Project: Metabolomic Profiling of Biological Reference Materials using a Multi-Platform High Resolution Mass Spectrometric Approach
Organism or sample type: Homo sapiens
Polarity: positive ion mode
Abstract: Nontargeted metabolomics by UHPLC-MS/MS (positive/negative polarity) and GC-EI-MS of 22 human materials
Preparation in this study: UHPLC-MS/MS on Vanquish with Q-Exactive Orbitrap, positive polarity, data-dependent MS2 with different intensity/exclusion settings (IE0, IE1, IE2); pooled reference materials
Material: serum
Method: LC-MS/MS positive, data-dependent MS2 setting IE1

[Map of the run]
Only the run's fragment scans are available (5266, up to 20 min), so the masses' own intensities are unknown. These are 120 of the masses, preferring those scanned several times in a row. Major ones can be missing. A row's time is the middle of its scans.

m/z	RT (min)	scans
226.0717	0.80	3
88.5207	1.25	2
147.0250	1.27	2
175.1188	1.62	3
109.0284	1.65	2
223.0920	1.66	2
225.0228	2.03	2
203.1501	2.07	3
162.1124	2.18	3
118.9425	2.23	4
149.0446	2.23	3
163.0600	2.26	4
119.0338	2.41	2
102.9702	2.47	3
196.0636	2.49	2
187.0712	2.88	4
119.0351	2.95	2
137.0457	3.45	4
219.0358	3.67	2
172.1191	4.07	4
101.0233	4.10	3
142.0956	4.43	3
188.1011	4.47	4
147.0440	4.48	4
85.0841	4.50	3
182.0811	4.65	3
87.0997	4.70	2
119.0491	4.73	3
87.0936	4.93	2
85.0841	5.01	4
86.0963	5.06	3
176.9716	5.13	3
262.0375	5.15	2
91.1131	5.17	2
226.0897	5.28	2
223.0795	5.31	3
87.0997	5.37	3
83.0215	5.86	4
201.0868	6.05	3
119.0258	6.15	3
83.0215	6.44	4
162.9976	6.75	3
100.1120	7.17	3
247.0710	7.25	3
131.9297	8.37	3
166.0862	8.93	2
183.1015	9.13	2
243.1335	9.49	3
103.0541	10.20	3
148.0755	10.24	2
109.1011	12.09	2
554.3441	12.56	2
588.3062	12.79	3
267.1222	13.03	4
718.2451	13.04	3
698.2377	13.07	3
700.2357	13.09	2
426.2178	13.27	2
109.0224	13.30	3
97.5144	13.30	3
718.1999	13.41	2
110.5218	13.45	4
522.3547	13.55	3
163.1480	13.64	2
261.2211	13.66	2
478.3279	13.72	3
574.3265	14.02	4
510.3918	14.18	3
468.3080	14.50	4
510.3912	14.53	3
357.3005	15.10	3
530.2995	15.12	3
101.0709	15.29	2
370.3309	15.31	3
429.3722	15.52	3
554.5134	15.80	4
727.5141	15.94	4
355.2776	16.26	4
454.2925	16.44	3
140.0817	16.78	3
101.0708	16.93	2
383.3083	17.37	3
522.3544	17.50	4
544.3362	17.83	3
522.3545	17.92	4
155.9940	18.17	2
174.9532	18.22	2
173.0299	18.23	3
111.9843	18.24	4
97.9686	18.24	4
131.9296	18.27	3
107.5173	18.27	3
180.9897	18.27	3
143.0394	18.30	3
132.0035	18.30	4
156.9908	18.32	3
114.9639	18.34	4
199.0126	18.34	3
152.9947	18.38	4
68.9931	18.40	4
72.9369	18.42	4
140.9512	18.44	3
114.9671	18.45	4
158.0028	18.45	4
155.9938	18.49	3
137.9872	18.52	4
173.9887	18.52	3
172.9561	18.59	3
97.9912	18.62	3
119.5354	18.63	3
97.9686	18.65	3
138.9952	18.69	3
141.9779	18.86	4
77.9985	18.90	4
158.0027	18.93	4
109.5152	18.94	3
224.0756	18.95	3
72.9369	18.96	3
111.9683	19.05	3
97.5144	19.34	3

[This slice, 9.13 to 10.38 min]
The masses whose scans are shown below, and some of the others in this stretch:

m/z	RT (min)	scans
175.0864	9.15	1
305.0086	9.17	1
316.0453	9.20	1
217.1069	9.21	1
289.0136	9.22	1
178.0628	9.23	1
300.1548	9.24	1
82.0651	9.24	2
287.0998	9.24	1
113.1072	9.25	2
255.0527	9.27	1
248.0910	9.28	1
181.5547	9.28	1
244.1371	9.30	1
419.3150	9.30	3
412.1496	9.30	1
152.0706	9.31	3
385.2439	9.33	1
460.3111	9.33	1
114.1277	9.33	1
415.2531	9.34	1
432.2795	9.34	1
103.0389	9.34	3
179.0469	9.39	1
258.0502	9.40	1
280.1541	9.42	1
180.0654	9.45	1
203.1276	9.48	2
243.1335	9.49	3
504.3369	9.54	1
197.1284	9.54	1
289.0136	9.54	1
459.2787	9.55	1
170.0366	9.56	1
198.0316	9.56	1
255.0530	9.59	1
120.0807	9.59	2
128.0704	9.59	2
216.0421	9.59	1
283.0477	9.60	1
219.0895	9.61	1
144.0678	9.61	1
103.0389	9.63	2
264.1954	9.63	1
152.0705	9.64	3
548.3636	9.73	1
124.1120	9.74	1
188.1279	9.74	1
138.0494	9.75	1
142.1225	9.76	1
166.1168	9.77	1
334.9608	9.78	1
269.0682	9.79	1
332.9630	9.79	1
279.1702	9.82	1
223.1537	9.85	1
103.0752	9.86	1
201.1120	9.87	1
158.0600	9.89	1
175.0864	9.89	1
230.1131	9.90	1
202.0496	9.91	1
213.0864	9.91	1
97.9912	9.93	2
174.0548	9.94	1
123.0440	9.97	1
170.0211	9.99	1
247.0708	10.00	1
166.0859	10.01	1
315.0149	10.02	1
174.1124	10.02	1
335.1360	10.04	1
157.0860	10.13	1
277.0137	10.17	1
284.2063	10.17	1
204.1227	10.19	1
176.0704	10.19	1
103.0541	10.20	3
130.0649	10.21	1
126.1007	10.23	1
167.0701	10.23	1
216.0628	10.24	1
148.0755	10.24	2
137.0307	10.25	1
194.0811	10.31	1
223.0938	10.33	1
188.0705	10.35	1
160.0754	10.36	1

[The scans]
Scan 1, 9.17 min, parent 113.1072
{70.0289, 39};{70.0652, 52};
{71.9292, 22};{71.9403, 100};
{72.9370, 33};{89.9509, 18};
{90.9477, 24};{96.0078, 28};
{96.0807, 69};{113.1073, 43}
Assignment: Tentative composition C6H13N2+.

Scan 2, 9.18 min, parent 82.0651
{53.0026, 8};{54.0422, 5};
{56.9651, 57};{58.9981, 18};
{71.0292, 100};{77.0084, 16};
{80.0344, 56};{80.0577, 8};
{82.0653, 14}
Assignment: Composition C5H8N+; not identified further. Another ion of the same compound would help confirm this. Much of the strong signal is not assigned to this ion.

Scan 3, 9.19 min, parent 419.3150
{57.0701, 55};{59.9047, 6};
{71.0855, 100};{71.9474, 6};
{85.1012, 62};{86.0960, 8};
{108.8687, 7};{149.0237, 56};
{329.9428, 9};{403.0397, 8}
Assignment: C26H43O4+; most likely C26H42O4 as [M+H]+. No structure assigned.
Peak assignments:
  149.0237 = C8H5O3+
  85.1012 = C6H13+
  71.0855 = C5H11+
  57.0701 = C4H9+

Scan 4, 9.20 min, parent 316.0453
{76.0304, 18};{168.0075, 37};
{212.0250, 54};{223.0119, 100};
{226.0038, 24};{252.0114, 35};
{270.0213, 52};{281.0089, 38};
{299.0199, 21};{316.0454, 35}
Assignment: Losses from the precursor: NH3 to 299.0199, H2O + NH3 to 281.0089.

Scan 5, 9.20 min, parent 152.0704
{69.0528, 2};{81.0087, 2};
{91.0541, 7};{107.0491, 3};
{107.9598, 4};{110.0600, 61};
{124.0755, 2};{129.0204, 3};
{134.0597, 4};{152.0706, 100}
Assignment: Composition C8H10NO2+; not identified further.
Peak assignments:
  152.0706 = precursor
  134.0597 = C8H8NO+
  124.0755 = C7H10NO+
  110.0600 = C6H8NO+
  107.0491 = C7H7O+
  91.0541 = C7H7+

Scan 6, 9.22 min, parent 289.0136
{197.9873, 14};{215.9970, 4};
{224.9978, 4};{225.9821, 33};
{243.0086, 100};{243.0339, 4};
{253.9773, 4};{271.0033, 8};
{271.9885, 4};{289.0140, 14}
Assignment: C11H11Cl2N2O3+; most likely C11H10Cl2N2O3 as [M+H]+. No structure assigned.
Peak assignments:
  289.0140 = precursor
  271.0033 = C11H9Cl2N2O2+
  253.9773 = C11H6Cl2NO2+
  243.0086 = C10H9Cl2N2O+
  225.9821 = C10H6Cl2NO+
  224.9978 = C10H7Cl2N2+
  215.9970 = C9H8Cl2NO+
  197.9873 = C9H6Cl2N+

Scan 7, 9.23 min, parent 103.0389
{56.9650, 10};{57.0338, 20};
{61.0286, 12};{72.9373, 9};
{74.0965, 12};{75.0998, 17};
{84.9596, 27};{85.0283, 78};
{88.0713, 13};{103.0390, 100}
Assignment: C4H7O3+; most likely C4H6O3 as [M+H]+. No structure assigned.
Peak assignments:
  103.0390 = precursor
  85.0283 = C4H5O2+
  61.0286 = C2H5O2+
  57.0338 = C3H5O+
Possible structures for C4H6O3 [M+H]+ (probability):
  Acetoacetic acid, CC(=O)CC(=O)O (9%)
  O=C1CC(O)CO1 (6%)
  3,4-dihydroxybut-3-en-2-one, CC(=O)C(O)=CO (5%)
  none of these (80%)

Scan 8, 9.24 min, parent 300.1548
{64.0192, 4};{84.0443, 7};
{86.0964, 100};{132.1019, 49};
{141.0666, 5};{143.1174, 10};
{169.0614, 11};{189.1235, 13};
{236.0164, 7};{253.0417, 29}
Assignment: C13H22N3O5+; most likely C13H21N3O5 as [M+H]+. No structure assigned.
Peak assignments:
  189.1235 = C8H17N2O3+
  169.0614 = C7H9N2O3+
  143.1174 = C7H15N2O+
  141.0666 = C6H9N2O2+
  132.1019 = C6H14NO2+
  86.0964 = C5H12N+
  84.0443 = C4H6NO+
Possible structures for C13H21N3O5 [M+H]+ (probability):
  CC(C)CC(NC(=O)CNC(=O)C1CCC(=O)N1)C(=O)O (in silico) (15%)
  none of these (85%)

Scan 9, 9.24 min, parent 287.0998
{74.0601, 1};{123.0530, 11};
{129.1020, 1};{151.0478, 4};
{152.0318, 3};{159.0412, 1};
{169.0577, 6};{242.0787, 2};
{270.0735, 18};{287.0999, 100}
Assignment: C13H16N2O4, seen as [M+Na]+. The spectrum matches Phenylacetylglutamine, N=C(O)CCC(N=C(O)Cc1ccccc1)C(=O)O (MSI level 2).
Peak assignments:
  287.0999 = precursor
  270.0735 = C13H13NNaO4+
  169.0577 = C5H10N2NaO3+
  152.0318 = C5H7NNaO3+
  151.0478 = C5H8N2NaO2+
  123.0530 = C4H8N2NaO+

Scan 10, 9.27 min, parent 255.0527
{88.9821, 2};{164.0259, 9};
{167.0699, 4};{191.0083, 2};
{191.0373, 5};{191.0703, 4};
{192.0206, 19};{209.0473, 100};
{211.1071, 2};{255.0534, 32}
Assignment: C11H12ClN2O3+; most likely C11H11ClN2O3 as [M+H]+. No structure assigned.
Peak assignments:
  255.0534 = precursor
  209.0473 = C10H10ClN2O+
  192.0206 = C10H7ClNO+
  191.0703 = C11H11O3+
  191.0373 = C10H8ClN2+
  167.0699 = C9H11O3+
  164.0259 = C9H7ClN+
Possible structures for C11H11ClN2O3 [M+H]+ (probability):
  NC(CC1C(=O)Nc2cccc(Cl)c21)C(=O)O (in silico) (10%)
  NC(CC1C(=O)Nc2ccc(Cl)cc21)C(=O)O (in silico) (4%)
  none of these (86%)

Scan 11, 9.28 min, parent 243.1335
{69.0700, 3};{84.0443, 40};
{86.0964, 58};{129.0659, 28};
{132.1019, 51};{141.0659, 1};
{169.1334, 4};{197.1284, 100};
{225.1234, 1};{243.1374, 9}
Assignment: C11H19N2O4+; most likely C11H18N2O4 as [M+H]+. No structure assigned.
Peak assignments:
  197.1284 = C10H17N2O2+
  169.1334 = C9H17N2O+
  132.1019 = C6H14NO2+
  129.0659 = C5H9N2O2+
  86.0964 = C5H12N+
  84.0443 = C4H6NO+
Possible structures for C11H18N2O4 [M+H]+ (probability):
  3-(5-butan-2-yl-3,6-dioxopiperazin-2-yl)propanoic acid, CCC(C)C1NC(=O)C(CCC(=O)O)NC1=O (6%)
  PyroglutamylIsoleucine, CCC(C)C(NC(=O)C1CCC(=O)N1)C(=O)O (6%)
  Pyroglutamylleucine, CC(C)CC(NC(=O)C1CCC(=O)N1)C(=O)O (5%)
  none of these (83%)

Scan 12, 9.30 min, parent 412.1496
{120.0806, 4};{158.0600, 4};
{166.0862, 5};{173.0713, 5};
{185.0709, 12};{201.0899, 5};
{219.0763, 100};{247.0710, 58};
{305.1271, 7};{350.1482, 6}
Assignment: Tentative composition C21H22N3O6+.
Peak assignments:
  247.0710 = C12H11N2O4+
  219.0763 = C11H11N2O3+
  185.0709 = C11H9N2O+
  173.0713 = C10H9N2O+
  166.0862 = C9H12NO2+

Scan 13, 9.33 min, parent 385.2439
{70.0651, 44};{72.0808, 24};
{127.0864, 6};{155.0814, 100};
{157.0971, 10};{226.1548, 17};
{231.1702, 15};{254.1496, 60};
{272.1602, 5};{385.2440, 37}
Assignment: C18H33N4O5+; most likely C18H32N4O5 as [M+H]+. No structure assigned.
Peak assignments:
  385.2440 = precursor
  272.1602 = C12H22N3O4+
  254.1496 = C12H20N3O3+
  231.1702 = C11H23N2O3+
  226.1548 = C11H20N3O2+
  157.0971 = C7H13N2O2+
  155.0814 = C7H11N2O2+
  127.0864 = C6H11N2O+
  72.0808 = C4H10N+
  70.0651 = C4H8N+
Possible structures for C18H32N4O5 [M+H]+ (probability):
  CC(C)CC(NC(=O)C(NC(=O)CNC(=O)C1CCCN1)C(C)C)C(=O)O (in silico) (10%)
  CCC(C)C(NC(=O)C(NC(=O)CNC(=O)C1CCCN1)C(C)C)C(=O)O (in silico) (7%)
  none of these (83%)

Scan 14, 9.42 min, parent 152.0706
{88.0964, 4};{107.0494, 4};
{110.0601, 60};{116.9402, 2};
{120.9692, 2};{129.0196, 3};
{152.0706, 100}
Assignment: Composition C8H10NO2+; not identified further. May be an in-source fragment.
Peak assignments:
  152.0706 = precursor
  110.0601 = C6H8NO+
  107.0494 = C7H7O+

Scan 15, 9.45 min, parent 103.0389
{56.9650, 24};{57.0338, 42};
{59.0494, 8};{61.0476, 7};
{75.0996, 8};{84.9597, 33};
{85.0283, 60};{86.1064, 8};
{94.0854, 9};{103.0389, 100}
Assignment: C4H7O3+; most likely C4H6O3 as [M+H]+. No structure assigned.
Peak assignments:
  103.0389 = precursor
  85.0283 = C4H5O2+
  59.0494 = C3H7O+
  57.0338 = C3H5O+
Possible structures for C4H6O3 [M+H]+ (probability):
  Acetoacetic acid, CC(=O)CC(=O)O (9%)
  O=C1CC(O)CO1 (6%)
  3,4-dihydroxybut-3-en-2-one, CC(=O)C(O)=CO (5%)
  none of these (80%)

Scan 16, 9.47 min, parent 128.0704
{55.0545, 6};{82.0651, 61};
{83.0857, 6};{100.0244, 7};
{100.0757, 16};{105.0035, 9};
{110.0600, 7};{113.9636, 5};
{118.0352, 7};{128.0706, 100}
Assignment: Composition C6H10NO2+; not identified further.
Peak assignments:
  128.0706 = precursor
  110.0600 = C6H8NO+
  100.0757 = C5H10NO+
  82.0651 = C5H8N+
  55.0545 = C4H7+

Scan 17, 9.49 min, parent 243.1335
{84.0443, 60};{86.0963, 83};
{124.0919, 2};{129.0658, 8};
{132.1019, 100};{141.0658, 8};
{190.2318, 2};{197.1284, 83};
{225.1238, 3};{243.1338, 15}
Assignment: C11H19N2O4+; most likely C11H18N2O4 as [M+H]+. No structure assigned.
Peak assignments:
  243.1338 = precursor
  197.1284 = C10H17N2O2+
  141.0658 = C6H9N2O2+
  132.1019 = C6H14NO2+
  129.0658 = C5H9N2O2+
  86.0963 = C5H12N+
  84.0443 = C4H6NO+
Possible structures for C11H18N2O4 [M+H]+ (probability):
  3-(5-butan-2-yl-3,6-dioxopiperazin-2-yl)propanoic acid, CCC(C)C1NC(=O)C(CCC(=O)O)NC1=O (5%)
  PyroglutamylIsoleucine, CCC(C)C(NC(=O)C1CCC(=O)N1)C(=O)O (5%)
  Pyroglutamylleucine, CC(C)CC(NC(=O)C1CCC(=O)N1)C(=O)O (5%)
  none of these (85%)

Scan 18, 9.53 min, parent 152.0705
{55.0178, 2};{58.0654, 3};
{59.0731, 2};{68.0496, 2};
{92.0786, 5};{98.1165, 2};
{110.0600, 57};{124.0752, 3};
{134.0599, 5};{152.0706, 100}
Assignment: Composition C8H10NO2+; not identified further.
Peak assignments:
  152.0706 = precursor
  134.0599 = C8H8NO+
  124.0752 = C7H10NO+
  110.0600 = C6H8NO+

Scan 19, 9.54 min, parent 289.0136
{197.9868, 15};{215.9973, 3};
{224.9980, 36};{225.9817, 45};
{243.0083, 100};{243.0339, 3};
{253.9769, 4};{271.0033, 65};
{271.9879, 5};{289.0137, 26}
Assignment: C11H11Cl2N2O3+; most likely C11H10Cl2N2O3 as [M+H]+. No structure assigned.
Peak assignments:
  289.0137 = precursor
  271.9879 = C11H8Cl2NO3+
  271.0033 = C11H9Cl2N2O2+
  243.0083 = C10H9Cl2N2O+
  225.9817 = C10H6Cl2NO+
  224.9980 = C10H7Cl2N2+
  197.9868 = C9H6Cl2N+

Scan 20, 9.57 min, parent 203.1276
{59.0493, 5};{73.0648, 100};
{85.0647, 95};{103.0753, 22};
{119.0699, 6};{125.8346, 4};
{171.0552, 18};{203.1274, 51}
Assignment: Composition C10H19O4+; not identified further.
Peak assignments:
  203.1274 = precursor
  119.0699 = C5H11O3+
  103.0753 = C5H11O2+
  85.0647 = C5H9O+
  73.0648 = C4H9O+
  59.0493 = C3H7O+
Possible structures for C10H18O4 [M+H]+ (probability):
  1,4-Butanediol diglycidyl ether, C(CCOCC1CO1)COCC1CO1 (18%)
  none of these (82%)

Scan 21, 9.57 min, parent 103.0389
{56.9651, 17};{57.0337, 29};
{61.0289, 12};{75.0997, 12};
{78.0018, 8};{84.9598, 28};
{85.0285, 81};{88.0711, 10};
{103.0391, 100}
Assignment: C4H7O3+; most likely C4H6O3 as [M+H]+. No structure assigned.
Peak assignments:
  103.0391 = precursor
  85.0285 = C4H5O2+
  61.0289 = C2H5O2+
  57.0337 = C3H5O+
Possible structures for C4H6O3 [M+H]+ (probability):
  Acetoacetic acid, CC(=O)CC(=O)O (9%)
  O=C1CC(O)CO1 (6%)
  3,4-dihydroxybut-3-en-2-one, CC(=O)C(O)=CO (5%)
  none of these (80%)

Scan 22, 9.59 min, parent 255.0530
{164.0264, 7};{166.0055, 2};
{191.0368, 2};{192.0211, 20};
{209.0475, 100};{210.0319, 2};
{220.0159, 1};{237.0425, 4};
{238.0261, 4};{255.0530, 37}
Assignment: C11H12ClN2O3+; most likely C11H11ClN2O3 as [M+H]+. No structure assigned.
Peak assignments:
  255.0530 = precursor
  209.0475 = C10H10ClN2O+
  192.0211 = C10H7ClNO+
  164.0264 = C9H7ClN+
Possible structures for C11H11ClN2O3 [M+H]+ (probability):
  NC(CC1C(=O)Nc2cccc(Cl)c21)C(=O)O (in silico) (10%)
  NC(CC1C(=O)Nc2ccc(Cl)cc21)C(=O)O (in silico) (4%)
  none of these (86%)

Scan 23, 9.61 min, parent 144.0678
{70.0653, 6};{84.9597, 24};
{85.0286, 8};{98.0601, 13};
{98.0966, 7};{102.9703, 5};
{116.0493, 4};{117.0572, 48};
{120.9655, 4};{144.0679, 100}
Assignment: Losses from the precursor: HCN to 117.0572. Fragments with one fitting formula: 116.0493 C8H6N+.

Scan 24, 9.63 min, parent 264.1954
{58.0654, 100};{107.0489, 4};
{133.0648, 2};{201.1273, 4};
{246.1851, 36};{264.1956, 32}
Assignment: Putatively Desvenlafaxine (C16H25NO2, [M+H]+): C(CN(C)C)(c1ccc(O)cc1)C1(O)CCCCC1 No standard was run, so an isomer is possible.
Peak assignments:
  264.1956 = precursor
  246.1851 = C16H24NO+
  201.1273 = C14H17O+
  133.0648 = C9H9O+
  107.0489 = C7H7O+
  58.0654 = C3H8N+ dimethyliminium

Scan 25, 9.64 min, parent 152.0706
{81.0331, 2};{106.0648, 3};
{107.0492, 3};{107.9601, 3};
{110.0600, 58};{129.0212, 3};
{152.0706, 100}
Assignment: Composition C8H10NO2+; not identified further. May be an in-source fragment.
Peak assignments:
  152.0706 = precursor
  110.0600 = C6H8NO+
  107.0492 = C7H7O+
  106.0648 = C7H8N+

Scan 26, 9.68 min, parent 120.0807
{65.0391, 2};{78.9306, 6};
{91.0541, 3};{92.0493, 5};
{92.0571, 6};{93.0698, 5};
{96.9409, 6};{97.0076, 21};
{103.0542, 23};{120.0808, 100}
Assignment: Composition C8H10N+; not identified further.
Peak assignments:
  120.0808 = precursor
  103.0542 = C8H7+
  93.0698 = C7H9+
  92.0493 = C6H6N+
  91.0541 = C7H7+
  65.0391 = C5H5+

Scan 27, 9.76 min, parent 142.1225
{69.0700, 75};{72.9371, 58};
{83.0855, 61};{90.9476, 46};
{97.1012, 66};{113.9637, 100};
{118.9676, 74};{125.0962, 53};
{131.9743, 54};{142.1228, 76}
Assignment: Tentative composition C8H16NO+.

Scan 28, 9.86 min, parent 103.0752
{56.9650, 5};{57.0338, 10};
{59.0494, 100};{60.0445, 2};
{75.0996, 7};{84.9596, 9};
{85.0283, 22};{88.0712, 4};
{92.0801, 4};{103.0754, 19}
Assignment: Composition C5H11O2+; not identified further. May be an in-source fragment.
Peak assignments:
  103.0754 = precursor
  59.0494 = C3H7O+
  57.0338 = C3H5O+

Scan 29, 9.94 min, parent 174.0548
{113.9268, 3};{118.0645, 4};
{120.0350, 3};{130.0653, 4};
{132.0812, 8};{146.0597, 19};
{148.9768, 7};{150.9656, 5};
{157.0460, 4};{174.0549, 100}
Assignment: C10H8NO2+; most likely C10H7NO2 as [M+H]+. No structure assigned.

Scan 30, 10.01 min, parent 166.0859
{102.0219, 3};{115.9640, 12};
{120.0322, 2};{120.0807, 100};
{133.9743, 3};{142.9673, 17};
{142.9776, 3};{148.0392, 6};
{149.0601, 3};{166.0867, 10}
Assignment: Likely Phenylalanine, NC(Cc1ccccc1)C(=O)O (C9H11NO2, [M+H]+). This scan alone may not settle the call.
Peak assignments:
  166.0867 = precursor
  120.0807 = C8H10N+ phenylalanine immonium
Possible structures for C9H11NO2 [M+H]+ (probability):
  Phenylalanine, NC(Cc1ccccc1)C(=O)O (83%)
  none of these (17%)

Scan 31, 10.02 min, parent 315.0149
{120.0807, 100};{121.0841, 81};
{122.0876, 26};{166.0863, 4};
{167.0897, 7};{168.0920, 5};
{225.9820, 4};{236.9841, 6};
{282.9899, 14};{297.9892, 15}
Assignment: Losses from the precursor: NH3 to 297.9892, CH4O to 282.9899.

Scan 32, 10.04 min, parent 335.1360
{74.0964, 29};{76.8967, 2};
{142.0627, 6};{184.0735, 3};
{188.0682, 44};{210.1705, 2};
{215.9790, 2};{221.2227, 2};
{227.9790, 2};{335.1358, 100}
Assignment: C18H20N2NaO3+; most likely C18H20N2O3 as [M+Na]+. No structure assigned.
Peak assignments:
  335.1358 = precursor
  188.0682 = C9H11NNaO2+
  142.0627 = C8H9NNa+
  74.0964 = C4H12N+
Possible structures for C18H20N2O3 [M+Na]+ (probability):
  Phe-Phe, NC(Cc1ccccc1)C(=O)NC(Cc1ccccc1)C(=O)O (33%)
  3-phenyl-2-(2-phenylethylcarbamoylamino)propanoic acid, O=C(NCCc1ccccc1)NC(Cc1ccccc1)C(=O)O (4%)
  none of these (63%)

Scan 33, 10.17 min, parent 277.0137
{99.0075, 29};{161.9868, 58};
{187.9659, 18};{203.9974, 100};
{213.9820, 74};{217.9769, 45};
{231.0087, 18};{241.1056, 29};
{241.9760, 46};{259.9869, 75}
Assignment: C10H11Cl2N2O3+; most likely C10H10Cl2N2O3 as [M+H]+. No structure assigned. Class: Organooxygen compounds.
Peak assignments:
  259.9869 = C10H8Cl2NO3+
  241.9760 = C10H6Cl2NO2+
  231.0087 = C9H9Cl2N2O+
  217.9769 = C8H6Cl2NO2+
  213.9820 = C9H6Cl2NO+
  203.9974 = C8H8Cl2NO+
  187.9659 = C7H4Cl2NO+
  161.9868 = C6H6Cl2N+
  99.0075 = C4H3O3+
Possible structures for C10H10Cl2N2O3 [M+H]+ (probability):
  Nc1cc(Cl)c(Cl)cc1C(=O)CC(N)C(=O)O (in silico) (6%)
  Nc1c(Cl)cc(Cl)cc1C(=O)CC(N)C(=O)O (in silico) (6%)
  none of these (88%)

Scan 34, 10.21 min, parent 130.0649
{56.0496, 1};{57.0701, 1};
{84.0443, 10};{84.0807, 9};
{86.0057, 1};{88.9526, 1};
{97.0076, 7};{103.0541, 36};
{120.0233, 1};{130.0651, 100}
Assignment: Composition C9H8N+; not identified further.
Peak assignments:
  130.0651 = precursor
  103.0541 = C8H7+

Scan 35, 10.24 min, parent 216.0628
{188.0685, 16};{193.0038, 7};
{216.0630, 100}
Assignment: Composition C10H11NNaO3+; not identified further. Another ion of the same compound would help confirm this.
Peak assignments:
  216.0630 = precursor
  188.0685 = C9H11NNaO2+

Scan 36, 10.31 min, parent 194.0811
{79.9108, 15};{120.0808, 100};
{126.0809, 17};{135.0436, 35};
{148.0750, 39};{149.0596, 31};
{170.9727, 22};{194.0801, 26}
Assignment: Tentatively N-Formyl-phenylalanine, O=CNC(Cc1ccccc1)C(=O)O (C10H11NO3, [M+H]+).
Peak assignments:
  194.0801 = precursor
  149.0596 = C9H9O2+
  148.0750 = C9H10NO+
  135.0436 = C8H7O2+
  120.0808 = C8H10N+
Possible structures for C10H11NO3 [M+H]+ (probability):
  N-Formyl-phenylalanine, O=CNC(Cc1ccccc1)C(=O)O (61%)
  Phenylacetylglycine, O=C(O)CNC(=O)Cc1ccccc1 (6%)
  none of these (33%)

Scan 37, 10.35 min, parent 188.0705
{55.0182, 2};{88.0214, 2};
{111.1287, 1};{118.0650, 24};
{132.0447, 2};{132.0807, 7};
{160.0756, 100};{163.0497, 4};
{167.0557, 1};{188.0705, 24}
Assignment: Composition C11H10NO2+; not identified further.
Peak assignments:
  188.0705 = precursor
  160.0756 = C10H10NO+
  132.0807 = C9H10N+
  118.0650 = C8H8N+

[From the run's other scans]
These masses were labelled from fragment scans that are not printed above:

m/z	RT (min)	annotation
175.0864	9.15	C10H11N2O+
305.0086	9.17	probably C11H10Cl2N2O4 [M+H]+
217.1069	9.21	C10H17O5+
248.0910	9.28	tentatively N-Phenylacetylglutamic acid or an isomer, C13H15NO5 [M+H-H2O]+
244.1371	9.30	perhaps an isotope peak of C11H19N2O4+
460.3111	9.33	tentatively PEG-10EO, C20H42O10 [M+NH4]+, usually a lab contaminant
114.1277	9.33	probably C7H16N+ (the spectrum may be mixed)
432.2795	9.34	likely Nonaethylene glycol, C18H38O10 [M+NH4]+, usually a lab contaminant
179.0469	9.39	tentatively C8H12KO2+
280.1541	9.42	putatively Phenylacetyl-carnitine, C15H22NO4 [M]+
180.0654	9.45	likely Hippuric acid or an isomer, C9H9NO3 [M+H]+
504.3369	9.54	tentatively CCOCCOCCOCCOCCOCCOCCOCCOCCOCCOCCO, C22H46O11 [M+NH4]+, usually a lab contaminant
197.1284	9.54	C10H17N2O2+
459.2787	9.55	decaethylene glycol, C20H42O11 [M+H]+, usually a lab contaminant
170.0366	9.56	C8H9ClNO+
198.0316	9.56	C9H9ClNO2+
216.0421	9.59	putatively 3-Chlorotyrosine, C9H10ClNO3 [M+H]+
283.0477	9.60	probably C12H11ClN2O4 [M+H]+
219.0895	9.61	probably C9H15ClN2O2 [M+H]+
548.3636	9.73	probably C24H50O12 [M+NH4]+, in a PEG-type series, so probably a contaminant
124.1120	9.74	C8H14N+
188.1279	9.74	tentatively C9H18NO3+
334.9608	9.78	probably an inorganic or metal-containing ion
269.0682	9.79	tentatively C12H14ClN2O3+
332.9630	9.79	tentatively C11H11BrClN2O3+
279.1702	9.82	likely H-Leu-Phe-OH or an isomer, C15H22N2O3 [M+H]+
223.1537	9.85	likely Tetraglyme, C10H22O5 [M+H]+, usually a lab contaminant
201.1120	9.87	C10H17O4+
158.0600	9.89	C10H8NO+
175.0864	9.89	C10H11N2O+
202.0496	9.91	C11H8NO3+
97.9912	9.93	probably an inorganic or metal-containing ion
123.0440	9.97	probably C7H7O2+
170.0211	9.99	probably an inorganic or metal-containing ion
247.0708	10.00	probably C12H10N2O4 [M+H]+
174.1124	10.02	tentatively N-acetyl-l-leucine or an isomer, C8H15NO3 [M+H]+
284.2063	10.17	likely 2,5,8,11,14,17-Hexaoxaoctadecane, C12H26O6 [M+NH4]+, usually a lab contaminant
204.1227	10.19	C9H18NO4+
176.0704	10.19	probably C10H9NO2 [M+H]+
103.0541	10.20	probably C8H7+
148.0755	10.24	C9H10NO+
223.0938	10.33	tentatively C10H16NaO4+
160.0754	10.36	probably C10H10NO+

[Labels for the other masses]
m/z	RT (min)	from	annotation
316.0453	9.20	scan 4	unlabelled
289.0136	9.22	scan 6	probably C11H10Cl2N2O3 [M+H]+
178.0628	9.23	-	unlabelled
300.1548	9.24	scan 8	probably C13H21N3O5 [M+H]+
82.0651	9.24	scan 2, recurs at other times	probably C5H8N+ (the spectrum may be mixed) (perhaps background, or a peak's tail)
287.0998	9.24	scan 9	putatively Phenylacetylglutamine, C13H16N2O4 [M+Na]+
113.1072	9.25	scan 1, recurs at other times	tentatively C6H13N2+ (perhaps background, or a peak's tail)
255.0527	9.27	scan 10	probably C11H11ClN2O3 [M+H]+
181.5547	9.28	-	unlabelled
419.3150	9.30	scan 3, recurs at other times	probably C26H42O4 [M+H]+ (perhaps background, or a peak's tail)
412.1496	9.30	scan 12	tentatively C21H22N3O6+
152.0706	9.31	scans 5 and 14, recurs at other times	C8H10NO2+ (perhaps background, or a peak's tail)
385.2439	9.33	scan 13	probably C18H32N4O5 [M+H]+
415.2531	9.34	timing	probably [M+H]+ of the molecule that gives 432.2795 (likely Nonaethylene glycol), usually a lab contaminant
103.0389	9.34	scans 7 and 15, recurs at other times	probably C4H6O3 [M+H]+ (perhaps background, or a peak's tail)
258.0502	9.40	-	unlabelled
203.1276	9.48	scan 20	C10H19O4+
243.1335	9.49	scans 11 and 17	probably C11H18N2O4 [M+H]+
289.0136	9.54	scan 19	probably C11H10Cl2N2O3 [M+H]+
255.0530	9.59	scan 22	probably C11H11ClN2O3 [M+H]+
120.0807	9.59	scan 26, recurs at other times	C8H10N+ (perhaps background, or a peak's tail)
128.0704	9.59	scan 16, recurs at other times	C6H10NO2+ (perhaps background, or a peak's tail)
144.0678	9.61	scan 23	unlabelled
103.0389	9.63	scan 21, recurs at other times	probably C4H6O3 [M+H]+ (perhaps background, or a peak's tail)
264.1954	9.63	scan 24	putatively Desvenlafaxine, C16H25NO2 [M+H]+
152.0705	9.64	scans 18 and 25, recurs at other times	C8H10NO2+ (perhaps background, or a peak's tail)
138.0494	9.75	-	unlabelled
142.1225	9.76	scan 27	tentatively C8H16NO+
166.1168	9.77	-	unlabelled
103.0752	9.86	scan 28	C5H11O2+
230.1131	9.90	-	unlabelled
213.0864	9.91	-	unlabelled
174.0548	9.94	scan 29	probably C10H7NO2 [M+H]+
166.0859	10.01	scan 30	likely Phenylalanine, C9H11NO2 [M+H]+
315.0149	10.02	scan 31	unlabelled
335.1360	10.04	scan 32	probably C18H20N2O3 [M+Na]+
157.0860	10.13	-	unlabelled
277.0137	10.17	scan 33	probably C10H10Cl2N2O3 [M+H]+
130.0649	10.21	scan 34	C9H8N+
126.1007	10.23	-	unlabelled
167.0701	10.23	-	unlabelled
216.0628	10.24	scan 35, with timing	probably [M+Na]+ of the molecule that gives 194.0811 (tentatively N-Formyl-phenylalanine)
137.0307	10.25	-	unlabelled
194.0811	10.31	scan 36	tentatively N-Formyl-phenylalanine, C10H11NO3 [M+H]+
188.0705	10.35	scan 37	C11H10NO2+

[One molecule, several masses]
- At 9.34 min, 2 masses probably come from one molecule, likely Nonaethylene glycol (C18H38O10), usually a lab contaminant: 432.2795 [M+NH4]+ and 415.2531 [M+H]+.
- At 10.31 min, 2 masses probably come from one molecule, tentatively N-Formyl-phenylalanine (C10H11NO3): 194.0811 [M+H]+ and 216.0628 [M+Na]+.